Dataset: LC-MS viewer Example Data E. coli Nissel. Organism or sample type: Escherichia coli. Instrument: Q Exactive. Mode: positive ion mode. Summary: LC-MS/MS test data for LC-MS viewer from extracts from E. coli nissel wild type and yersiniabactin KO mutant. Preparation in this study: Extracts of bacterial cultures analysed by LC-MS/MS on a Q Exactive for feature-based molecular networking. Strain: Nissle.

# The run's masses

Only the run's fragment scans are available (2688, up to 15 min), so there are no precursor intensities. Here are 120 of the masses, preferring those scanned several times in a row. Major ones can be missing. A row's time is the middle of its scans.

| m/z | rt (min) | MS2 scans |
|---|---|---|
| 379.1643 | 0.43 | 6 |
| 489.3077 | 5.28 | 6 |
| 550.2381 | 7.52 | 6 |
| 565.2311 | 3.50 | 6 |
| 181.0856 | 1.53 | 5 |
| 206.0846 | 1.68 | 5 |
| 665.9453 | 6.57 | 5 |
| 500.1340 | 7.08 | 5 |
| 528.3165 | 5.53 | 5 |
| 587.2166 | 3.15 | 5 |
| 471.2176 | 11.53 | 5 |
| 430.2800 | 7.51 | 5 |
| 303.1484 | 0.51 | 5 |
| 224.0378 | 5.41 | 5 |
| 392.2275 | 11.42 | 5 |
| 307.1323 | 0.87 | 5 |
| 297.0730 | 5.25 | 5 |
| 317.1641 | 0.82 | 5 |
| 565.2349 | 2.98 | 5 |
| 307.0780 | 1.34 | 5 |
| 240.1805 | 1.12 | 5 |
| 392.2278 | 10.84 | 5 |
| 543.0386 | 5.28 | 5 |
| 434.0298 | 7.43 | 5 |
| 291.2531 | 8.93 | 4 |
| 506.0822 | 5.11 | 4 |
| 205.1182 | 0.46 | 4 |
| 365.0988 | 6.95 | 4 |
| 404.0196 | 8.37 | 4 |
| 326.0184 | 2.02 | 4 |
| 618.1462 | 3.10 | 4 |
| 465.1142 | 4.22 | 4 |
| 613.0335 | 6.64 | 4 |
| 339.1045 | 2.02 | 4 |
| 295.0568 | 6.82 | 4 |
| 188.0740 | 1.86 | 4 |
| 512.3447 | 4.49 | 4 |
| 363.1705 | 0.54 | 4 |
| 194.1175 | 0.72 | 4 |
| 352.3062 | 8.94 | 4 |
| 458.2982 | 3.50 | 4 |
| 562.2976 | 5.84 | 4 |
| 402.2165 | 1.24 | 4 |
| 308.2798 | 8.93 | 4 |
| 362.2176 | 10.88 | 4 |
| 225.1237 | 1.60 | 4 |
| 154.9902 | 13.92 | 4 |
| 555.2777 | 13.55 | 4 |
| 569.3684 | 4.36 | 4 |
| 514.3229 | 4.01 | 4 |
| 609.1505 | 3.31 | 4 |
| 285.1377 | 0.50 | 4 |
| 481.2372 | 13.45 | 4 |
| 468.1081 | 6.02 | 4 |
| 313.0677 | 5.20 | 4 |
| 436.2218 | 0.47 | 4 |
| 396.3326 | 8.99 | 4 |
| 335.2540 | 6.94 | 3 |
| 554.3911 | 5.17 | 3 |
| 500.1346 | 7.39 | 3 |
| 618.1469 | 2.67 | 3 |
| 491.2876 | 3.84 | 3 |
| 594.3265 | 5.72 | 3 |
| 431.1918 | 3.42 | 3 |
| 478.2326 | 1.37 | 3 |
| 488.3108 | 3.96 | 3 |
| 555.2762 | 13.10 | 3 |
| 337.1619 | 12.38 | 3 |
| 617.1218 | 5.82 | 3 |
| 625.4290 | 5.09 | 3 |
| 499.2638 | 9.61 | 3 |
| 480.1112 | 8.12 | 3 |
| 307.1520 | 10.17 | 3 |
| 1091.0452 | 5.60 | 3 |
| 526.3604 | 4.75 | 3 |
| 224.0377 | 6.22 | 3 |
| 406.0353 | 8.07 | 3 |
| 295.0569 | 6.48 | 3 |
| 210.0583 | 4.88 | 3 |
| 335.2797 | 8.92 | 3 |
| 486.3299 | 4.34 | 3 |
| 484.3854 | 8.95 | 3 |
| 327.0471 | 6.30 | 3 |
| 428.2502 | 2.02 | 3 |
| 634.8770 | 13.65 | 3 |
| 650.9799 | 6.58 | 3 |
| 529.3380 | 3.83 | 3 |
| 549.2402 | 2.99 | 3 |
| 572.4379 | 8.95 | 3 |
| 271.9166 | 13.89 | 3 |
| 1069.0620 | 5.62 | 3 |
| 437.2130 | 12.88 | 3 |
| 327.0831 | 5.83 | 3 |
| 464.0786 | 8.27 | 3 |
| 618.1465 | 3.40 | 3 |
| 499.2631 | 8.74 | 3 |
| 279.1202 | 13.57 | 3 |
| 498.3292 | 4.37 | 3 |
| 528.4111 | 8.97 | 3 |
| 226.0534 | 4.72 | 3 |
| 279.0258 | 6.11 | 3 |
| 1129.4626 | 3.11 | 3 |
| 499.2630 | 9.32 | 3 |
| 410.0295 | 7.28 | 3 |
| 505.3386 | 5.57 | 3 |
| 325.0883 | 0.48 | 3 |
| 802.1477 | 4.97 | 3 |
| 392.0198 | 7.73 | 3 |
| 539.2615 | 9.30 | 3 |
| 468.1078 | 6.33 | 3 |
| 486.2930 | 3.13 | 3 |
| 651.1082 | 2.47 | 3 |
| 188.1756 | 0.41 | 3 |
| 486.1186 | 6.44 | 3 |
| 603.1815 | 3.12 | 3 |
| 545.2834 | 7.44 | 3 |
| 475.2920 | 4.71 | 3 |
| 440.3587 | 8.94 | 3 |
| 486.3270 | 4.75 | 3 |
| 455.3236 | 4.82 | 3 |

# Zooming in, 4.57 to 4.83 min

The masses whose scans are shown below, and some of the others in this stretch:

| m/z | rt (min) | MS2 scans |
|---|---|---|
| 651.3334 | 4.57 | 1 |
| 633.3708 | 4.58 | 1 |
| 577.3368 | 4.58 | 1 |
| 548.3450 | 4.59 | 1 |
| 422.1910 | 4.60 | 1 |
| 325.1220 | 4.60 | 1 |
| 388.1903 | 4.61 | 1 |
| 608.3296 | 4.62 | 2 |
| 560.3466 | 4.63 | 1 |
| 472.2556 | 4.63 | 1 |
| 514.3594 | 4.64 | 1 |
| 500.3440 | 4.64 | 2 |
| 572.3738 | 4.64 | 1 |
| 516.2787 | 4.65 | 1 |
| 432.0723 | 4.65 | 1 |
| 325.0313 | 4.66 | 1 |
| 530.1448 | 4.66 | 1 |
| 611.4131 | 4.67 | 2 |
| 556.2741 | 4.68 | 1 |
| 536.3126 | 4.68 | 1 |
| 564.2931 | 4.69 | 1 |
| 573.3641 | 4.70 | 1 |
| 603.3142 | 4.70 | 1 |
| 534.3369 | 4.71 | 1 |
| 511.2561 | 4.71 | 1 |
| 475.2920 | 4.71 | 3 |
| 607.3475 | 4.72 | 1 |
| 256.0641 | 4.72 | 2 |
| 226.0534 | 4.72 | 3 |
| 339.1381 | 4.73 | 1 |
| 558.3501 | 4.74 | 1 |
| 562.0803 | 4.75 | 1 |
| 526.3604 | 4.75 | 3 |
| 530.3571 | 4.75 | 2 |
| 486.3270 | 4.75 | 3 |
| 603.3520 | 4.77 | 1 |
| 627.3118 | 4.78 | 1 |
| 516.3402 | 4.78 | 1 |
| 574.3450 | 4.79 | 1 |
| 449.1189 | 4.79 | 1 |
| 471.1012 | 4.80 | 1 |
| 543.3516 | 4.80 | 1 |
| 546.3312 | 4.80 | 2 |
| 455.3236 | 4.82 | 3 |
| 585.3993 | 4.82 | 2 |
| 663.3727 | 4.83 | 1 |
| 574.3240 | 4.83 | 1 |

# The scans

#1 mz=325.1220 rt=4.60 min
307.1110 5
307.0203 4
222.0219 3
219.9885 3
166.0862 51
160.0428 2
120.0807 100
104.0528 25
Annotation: [M+H]+ of C15H20N2O4S; probably N-formylmethionylphenylalanine, CSCCC(NC=O)C(=O)NC(Cc1ccccc1)C(=O)O or a near isomer. Likely class: Carboxylic acids and derivatives.
Peak assignments:
104.0528 = C4H10NS+
120.0807 = C8H10N+
166.0862 = C9H12NO2+
307.1110 = C15H19N2O3S+

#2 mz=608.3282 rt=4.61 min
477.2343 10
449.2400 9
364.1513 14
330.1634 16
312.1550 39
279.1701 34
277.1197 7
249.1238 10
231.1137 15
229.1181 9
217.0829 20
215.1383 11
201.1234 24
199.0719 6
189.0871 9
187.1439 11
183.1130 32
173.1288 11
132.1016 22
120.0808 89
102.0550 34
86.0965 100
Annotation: Ion C29H46N5O9+, likely [M+H]+ of C29H45N5O9; structure open.
Peak assignments:
86.0965 = C5H12N+
102.0550 = C4H8NO2+
120.0808 = C8H10N+
132.1016 = C6H14NO2+
173.1288 = C8H17N2O2+
183.1130 = C9H15N2O2+
187.1439 = C9H19N2O2+
189.0871 = C7H13N2O4+
199.0719 = C8H11N2O4+
201.1234 = C9H17N2O3+
215.1383 = C10H19N2O3+
217.0829 = C8H13N2O5+
229.1181 = C10H17N2O4+
231.1137 = C13H15N2O2+
249.1238 = C13H17N2O3+
277.1197 = C14H17N2O4+
279.1701 = C15H23N2O3+
312.1550 = C14H22N3O5+
364.1513 = C17H22N3O6+
449.2400 = C22H33N4O6+
477.2343 = C23H33N4O7+

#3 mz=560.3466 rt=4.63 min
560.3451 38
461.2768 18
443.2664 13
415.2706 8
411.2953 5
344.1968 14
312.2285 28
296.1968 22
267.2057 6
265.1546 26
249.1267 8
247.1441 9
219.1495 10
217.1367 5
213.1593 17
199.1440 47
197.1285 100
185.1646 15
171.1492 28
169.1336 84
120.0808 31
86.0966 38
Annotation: Low-mass fragments fit 169.1336 C9H17N2O+, 120.0808 C8H10N+, 86.0966 C5H12N+. Commonly read as 120.0808 (phenylalanine immonium), 86.0966 (leucine or isoleucine immonium), though other structures fit. Ranked ion formulas (unconfirmed): C27H51N3O7P+, score 0.15.

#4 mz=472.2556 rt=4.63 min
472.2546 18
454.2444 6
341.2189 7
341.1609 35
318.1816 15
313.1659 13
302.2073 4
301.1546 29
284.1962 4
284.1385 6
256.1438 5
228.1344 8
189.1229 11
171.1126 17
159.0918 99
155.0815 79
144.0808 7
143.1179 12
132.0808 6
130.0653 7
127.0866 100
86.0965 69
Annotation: [M+H]+ of C24H33N5O5; a weak lead is CC(C)CC(NC(=O)C(Cc1c[nH]c2ccccc12)NC(=O)C1CCCN1C(=O)CN)C(=O)O or something close to it.
Peak assignments:
86.0965 = C5H12N+
127.0866 = C6H11N2O+
130.0653 = C9H8N+
132.0808 = C9H10N+
143.1179 = C7H15N2O+
144.0808 = C10H10N+
155.0815 = C7H11N2O2+
159.0918 = C10H11N2+
171.1126 = C8H15N2O2+
189.1229 = C8H17N2O3+
228.1344 = C10H18N3O3+
256.1438 = C15H18N3O+
284.1385 = C16H18N3O2+
284.1962 = C14H26N3O3+
301.1546 = C17H21N2O3+
302.2073 = C14H28N3O4+
313.1659 = C17H21N4O2+
318.1816 = C17H24N3O3+
341.1609 = C18H21N4O3+
341.2189 = C16H29N4O4+
454.2444 = C24H32N5O4+
472.2546 = C24H34N5O5+ (precursor)

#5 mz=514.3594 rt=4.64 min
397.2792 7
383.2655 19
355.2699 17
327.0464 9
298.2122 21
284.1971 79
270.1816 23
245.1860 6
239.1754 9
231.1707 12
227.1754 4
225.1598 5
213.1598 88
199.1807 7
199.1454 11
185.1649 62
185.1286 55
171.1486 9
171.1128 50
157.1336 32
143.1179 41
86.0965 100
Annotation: Ion C25H48N5O6+, likely [M+H]+ of C25H47N5O6; structure open.
Peak assignments:
86.0965 = C5H12N+
143.1179 = C7H15N2O+
157.1336 = C8H17N2O+
171.1128 = C8H15N2O2+
171.1486 = C9H19N2O+
185.1286 = C9H17N2O2+
185.1649 = C10H21N2O+
199.1807 = C11H23N2O+
213.1598 = C11H21N2O2+
225.1598 = C12H21N2O2+
227.1754 = C12H23N2O2+
231.1707 = C11H23N2O3+
239.1754 = C13H23N2O2+
245.1860 = C12H25N2O3+
270.1816 = C13H24N3O3+
284.1971 = C14H26N3O3+
298.2122 = C15H28N3O3+
355.2699 = C18H35N4O3+
383.2655 = C19H35N4O4+
397.2792 = C20H37N4O4+

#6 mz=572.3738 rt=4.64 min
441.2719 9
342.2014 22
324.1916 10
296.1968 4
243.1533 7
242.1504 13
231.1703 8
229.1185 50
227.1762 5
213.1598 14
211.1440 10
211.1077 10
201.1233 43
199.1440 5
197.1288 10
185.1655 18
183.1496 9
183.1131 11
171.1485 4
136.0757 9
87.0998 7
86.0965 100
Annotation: Best ion formula, uncertain: C30H55NO7P+. The call may need more than this one scan.

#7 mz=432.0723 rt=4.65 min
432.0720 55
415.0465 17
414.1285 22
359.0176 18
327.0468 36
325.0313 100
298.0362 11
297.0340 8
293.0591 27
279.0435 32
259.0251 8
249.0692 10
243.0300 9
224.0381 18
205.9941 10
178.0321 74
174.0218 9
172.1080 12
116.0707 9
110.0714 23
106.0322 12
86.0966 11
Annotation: Best ion formula, uncertain: C16H22N3O5S3+.
Peak assignments:
86.0966 = C5H12N+
106.0322 = C3H8NOS+
110.0714 = C5H8N3+
116.0707 = C5H10NO2+
172.1080 = C7H14N3O2+
174.0218 = C6H8NO3S+
178.0321 = C9H8NOS+
205.9941 = C6H8NO3S2+
224.0381 = C10H10NO3S+
249.0692 = C12H13N2O2S+
279.0435 = C12H11N2O4S+
293.0591 = C13H13N2O4S+
325.0313 = C13H13N2O4S2+
327.0468 = C13H15N2O4S2+
359.0176 = C13H15N2O4S3+
415.0465 = C16H19N2O5S3+
432.0720 = C16H22N3O5S3+ (precursor)

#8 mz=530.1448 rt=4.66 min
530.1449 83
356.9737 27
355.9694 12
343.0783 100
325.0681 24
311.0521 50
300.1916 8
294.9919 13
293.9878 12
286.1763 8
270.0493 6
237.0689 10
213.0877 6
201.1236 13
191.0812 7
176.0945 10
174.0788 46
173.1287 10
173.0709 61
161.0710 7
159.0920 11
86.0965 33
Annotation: Low-mass fragments fit 173.1287 C8H17N2O2+, 159.0920 C10H11N2+, 86.0965 C5H12N+. Commonly read as 86.0965 (leucine or isoleucine immonium), though other structures fit. Ranked ion formulas (unconfirmed): C21H28N3O11S+, score 0.14.

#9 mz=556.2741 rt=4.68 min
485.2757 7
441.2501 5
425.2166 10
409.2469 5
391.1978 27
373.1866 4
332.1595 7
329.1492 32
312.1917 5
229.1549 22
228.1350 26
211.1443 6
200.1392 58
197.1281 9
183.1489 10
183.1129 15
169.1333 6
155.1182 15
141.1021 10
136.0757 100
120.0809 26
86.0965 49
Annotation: Low-mass fragments fit 155.1182 C8H15N2O+, 136.0757 C8H10NO+, 120.0809 C8H10N+, 86.0965 C5H12N+. Commonly read as 136.0757 (tyrosine immonium), 120.0809 (phenylalanine immonium), 86.0965 (leucine or isoleucine immonium), though other structures fit.

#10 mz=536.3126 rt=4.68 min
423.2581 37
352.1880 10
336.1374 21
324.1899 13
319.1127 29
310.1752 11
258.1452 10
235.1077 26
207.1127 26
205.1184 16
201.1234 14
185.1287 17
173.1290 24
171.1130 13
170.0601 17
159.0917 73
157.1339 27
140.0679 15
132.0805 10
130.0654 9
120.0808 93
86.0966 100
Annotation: Low-mass fragments fit 171.1130 C8H15N2O2+, 159.0917 C10H11N2+, 157.1339 C8H17N2O+, 132.0805 C9H10N+, 130.0654 C9H8N+, 120.0808 C8H10N+, 86.0966 C5H12N+. Commonly read as 159.0917 (tryptophan immonium), 120.0808 (phenylalanine immonium), 86.0966 (leucine or isoleucine immonium), though other structures fit.

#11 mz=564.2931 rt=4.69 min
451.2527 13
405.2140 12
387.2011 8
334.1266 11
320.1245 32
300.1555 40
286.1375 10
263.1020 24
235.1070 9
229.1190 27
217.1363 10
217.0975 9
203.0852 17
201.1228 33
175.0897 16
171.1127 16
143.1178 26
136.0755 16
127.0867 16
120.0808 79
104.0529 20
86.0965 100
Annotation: Low-mass fragments fit 127.0867 C6H11N2O+, 120.0808 C8H10N+, 86.0965 C5H12N+. Commonly read as 120.0808 (phenylalanine immonium), 86.0965 (leucine or isoleucine immonium), though other structures fit. Ranked ion formulas (unconfirmed): C29H46N3O4S2+, score 0.21.

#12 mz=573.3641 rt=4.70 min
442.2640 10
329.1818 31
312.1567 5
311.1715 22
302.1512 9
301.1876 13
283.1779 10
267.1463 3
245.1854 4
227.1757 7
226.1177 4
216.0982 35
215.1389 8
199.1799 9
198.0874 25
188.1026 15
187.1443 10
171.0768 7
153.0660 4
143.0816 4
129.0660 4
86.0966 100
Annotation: Low-mass fragments fit 171.0768 C7H11N2O3+, 86.0966 C5H12N+. Commonly read as 86.0966 (leucine or isoleucine immonium), though other structures fit. Ranked ion formulas (unconfirmed): C31H49N4O6+, score 0.13.

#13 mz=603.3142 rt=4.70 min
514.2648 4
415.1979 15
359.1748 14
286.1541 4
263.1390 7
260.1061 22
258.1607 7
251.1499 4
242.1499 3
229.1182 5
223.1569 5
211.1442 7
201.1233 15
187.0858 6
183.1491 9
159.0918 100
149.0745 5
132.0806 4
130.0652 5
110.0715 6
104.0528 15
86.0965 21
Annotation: Best ion formula, uncertain: C29H43N6O8+.
Peak assignments:
86.0965 = C5H12N+
110.0715 = C5H8N3+
130.0652 = C9H8N+
132.0806 = C9H10N+
159.0918 = C10H11N2+
183.1491 = C10H19N2O+
187.0858 = C11H11N2O+
201.1233 = C9H17N2O3+
211.1442 = C11H19N2O2+
229.1182 = C10H17N2O4+
258.1607 = C15H20N3O+
260.1061 = C18H14NO+
263.1390 = C14H19N2O3+
286.1541 = C16H20N3O2+
415.1979 = C21H27N4O5+

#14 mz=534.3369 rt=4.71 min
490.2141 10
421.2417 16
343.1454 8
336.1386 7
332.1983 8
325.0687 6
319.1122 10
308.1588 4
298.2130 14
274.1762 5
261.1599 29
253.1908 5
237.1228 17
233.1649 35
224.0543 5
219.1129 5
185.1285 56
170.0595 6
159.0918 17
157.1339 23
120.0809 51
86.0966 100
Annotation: Low-mass fragments fit 159.0918 C10H11N2+, 157.1339 C8H17N2O+, 120.0809 C8H10N+, 86.0966 C5H12N+. Commonly read as 159.0918 (tryptophan immonium), 120.0809 (phenylalanine immonium), 86.0966 (leucine or isoleucine immonium), though other structures fit.

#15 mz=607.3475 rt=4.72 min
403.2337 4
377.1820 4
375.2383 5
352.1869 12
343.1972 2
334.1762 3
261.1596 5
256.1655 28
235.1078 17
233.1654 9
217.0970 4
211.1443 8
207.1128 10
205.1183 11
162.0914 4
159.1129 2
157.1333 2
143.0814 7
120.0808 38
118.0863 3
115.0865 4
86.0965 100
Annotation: Ion C29H47N6O8+, likely [M+H]+ of C29H46N6O8; structure open. Likely class: Polypeptides.
Peak assignments:
86.0965 = C5H12N+
120.0808 = C8H10N+
143.0814 = C6H11N2O2+
205.1183 = C8H17N2O4+
207.1128 = C11H15N2O2+
211.1443 = C11H19N2O2+
233.1654 = C14H21N2O+
235.1078 = C12H15N2O3+
256.1655 = C12H22N3O3+
261.1596 = C15H21N2O2+
352.1869 = C17H26N3O5+
377.1820 = C18H25N4O5+

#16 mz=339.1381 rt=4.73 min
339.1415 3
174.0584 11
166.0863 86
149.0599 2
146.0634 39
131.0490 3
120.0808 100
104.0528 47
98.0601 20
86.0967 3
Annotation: [M+H]+ of C16H22N2O4S; probably N-acetyl-methionyl-phenylalanine, CSCCC(NC(C)=O)C(=O)NC(Cc1ccccc1)C(=O)O or a near isomer. Likely class: Carboxylic acids and derivatives.
Peak assignments:
98.0601 = C5H8NO+
104.0528 = C4H10NS+
120.0808 = C8H10N+
146.0634 = C6H12NOS+
166.0863 = C9H12NO2+
174.0584 = C7H12NO2S+

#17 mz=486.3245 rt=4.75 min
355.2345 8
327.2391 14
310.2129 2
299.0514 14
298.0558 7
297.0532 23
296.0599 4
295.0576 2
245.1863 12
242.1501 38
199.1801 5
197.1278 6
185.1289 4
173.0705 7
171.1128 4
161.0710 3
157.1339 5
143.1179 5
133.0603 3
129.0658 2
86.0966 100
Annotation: Low-mass fragments fit 143.1179 C7H15N2O+, 86.0966 C5H12N+. Commonly read as 86.0966 (leucine or isoleucine immonium), though other structures fit.

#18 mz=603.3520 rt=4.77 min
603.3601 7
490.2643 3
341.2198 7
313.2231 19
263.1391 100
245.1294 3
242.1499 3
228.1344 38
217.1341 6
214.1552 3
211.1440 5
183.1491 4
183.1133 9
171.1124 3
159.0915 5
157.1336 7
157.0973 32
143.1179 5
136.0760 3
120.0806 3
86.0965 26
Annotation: Low-mass fragments fit 159.0915 C10H11N2+, 157.1336 C8H17N2O+, 157.0973 C7H13N2O2+, 86.0965 C5H12N+. Commonly read as 86.0965 (leucine or isoleucine immonium), though other structures fit.

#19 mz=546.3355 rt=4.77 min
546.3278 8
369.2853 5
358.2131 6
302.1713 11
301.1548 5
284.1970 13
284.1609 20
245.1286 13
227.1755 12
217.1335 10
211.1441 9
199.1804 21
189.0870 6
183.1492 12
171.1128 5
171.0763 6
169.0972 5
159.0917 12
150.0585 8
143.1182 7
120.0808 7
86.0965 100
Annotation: Low-mass fragments fit 171.0763 C7H11N2O3+, 169.0972 C8H13N2O2+, 159.0917 C10H11N2+, 143.1182 C7H15N2O+, 120.0808 C8H10N+, 86.0965 C5H12N+. Commonly read as 86.0965 (leucine or isoleucine immonium), though other structures fit. Ranked ion formulas (unconfirmed): C30H48N3O4S+, score 0.10.

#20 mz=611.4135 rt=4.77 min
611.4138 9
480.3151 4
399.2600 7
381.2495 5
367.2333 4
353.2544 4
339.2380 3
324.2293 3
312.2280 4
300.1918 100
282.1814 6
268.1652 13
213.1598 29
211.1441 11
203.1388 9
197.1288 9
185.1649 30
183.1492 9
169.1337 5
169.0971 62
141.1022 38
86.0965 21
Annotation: Ion C30H55N6O7+, likely [M+H]+ of C30H54N6O7; structure open. A better scan would help confirm this.
Peak assignments:
86.0965 = C5H12N+
141.1022 = C7H13N2O+
169.0971 = C8H13N2O2+
169.1337 = C9H17N2O+
183.1492 = C10H19N2O+
185.1649 = C10H21N2O+
197.1288 = C10H17N2O2+
203.1388 = C9H19N2O3+
211.1441 = C11H19N2O2+
213.1598 = C11H21N2O2+
268.1652 = C13H22N3O3+
282.1814 = C14H24N3O3+
300.1918 = C14H26N3O4+
312.2280 = C16H30N3O3+
367.2333 = C18H31N4O4+
381.2495 = C19H33N4O4+
399.2600 = C19H35N4O5+
611.4138 = C30H55N6O7+ (precursor)

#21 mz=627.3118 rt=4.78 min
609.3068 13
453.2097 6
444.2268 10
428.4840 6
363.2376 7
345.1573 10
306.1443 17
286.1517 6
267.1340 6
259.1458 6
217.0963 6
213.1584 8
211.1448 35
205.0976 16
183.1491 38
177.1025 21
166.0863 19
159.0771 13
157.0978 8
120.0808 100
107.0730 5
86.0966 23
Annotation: Low-mass fragments fit 120.0808 C8H10N+, 86.0966 C5H12N+. Commonly read as 120.0808 (phenylalanine immonium), 86.0966 (leucine or isoleucine immonium), though other structures fit.

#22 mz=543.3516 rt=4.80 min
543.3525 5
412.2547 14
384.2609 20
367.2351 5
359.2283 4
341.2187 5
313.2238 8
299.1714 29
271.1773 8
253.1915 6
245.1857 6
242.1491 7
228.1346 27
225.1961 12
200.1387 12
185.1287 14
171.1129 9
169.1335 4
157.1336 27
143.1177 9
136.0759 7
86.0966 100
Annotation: Low-mass fragments fit 171.1129 C8H15N2O2+, 157.1336 C8H17N2O+, 136.0759 C8H10NO+, 86.0966 C5H12N+. Commonly read as 86.0966 (leucine or isoleucine immonium), though other structures fit.

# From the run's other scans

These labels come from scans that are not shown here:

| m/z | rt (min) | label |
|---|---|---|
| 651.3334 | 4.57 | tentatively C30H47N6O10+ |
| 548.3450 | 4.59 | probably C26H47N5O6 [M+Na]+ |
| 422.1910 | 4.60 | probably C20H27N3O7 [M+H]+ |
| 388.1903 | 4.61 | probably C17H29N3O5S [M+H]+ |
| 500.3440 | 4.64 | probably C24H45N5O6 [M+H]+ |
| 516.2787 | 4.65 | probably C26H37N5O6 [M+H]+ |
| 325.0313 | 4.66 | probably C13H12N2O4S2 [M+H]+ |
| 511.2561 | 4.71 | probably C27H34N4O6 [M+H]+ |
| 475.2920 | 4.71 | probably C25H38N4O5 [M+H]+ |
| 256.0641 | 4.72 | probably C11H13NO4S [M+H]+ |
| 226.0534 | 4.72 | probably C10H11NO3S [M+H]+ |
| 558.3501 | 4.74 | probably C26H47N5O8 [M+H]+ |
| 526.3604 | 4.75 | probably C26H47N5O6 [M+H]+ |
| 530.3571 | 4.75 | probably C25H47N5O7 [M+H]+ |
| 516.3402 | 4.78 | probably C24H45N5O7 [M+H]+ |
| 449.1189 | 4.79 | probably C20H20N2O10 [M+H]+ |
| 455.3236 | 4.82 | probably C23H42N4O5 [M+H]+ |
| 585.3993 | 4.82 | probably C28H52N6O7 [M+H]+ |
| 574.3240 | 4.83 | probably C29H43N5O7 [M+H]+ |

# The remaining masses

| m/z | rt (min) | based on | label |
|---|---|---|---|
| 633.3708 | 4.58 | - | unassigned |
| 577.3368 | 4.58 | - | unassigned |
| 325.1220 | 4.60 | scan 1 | likely N-formylmethionylphenylalanine or an isomer, C15H20N2O4S [M+H]+ |
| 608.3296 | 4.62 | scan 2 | probably C29H45N5O9 [M+H]+ |
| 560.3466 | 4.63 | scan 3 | unassigned |
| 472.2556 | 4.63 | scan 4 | tentatively CC(C)CC(NC(=O)C(Cc1c[nH]c2ccccc12)NC(=O)C1CCCN1C(=O)CN)C(=O)O or an isomer, C24H33N5O5 [M+H]+ |
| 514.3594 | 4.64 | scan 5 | probably C25H47N5O6 [M+H]+ |
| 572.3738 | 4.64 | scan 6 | tentatively C30H55NO7P+ |
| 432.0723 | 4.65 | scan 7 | tentatively C16H22N3O5S3+ |
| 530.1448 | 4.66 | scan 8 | unassigned |
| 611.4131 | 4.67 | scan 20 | probably C30H54N6O7 [M+H]+ |
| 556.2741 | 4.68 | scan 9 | unassigned |
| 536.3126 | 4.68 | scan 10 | unassigned |
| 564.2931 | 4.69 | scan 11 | unassigned |
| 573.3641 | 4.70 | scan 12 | unassigned |
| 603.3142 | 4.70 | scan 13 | tentatively C29H43N6O8+ |
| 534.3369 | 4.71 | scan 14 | unassigned |
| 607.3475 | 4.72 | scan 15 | probably C29H46N6O8 [M+H]+ |
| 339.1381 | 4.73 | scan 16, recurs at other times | likely N-acetyl-methionyl-phenylalanine or an isomer, C16H22N2O4S [M+H]+ (perhaps background, or a peak's tail) |
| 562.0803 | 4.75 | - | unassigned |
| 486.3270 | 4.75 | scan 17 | unassigned |
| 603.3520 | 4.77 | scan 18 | unassigned |
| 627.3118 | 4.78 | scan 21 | unassigned |
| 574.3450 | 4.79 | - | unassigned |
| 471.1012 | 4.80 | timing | probably [M+Na]+ of the molecule that gives 449.1189 (C20H20N2O10) |
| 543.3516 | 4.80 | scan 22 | unassigned |
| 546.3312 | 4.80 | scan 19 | unassigned |
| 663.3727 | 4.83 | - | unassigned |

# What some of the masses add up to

- At 4.79 min, 2 masses probably come from one molecule, C20H20N2O10: 449.1189 [M+H]+ and 471.1012 [M+Na]+.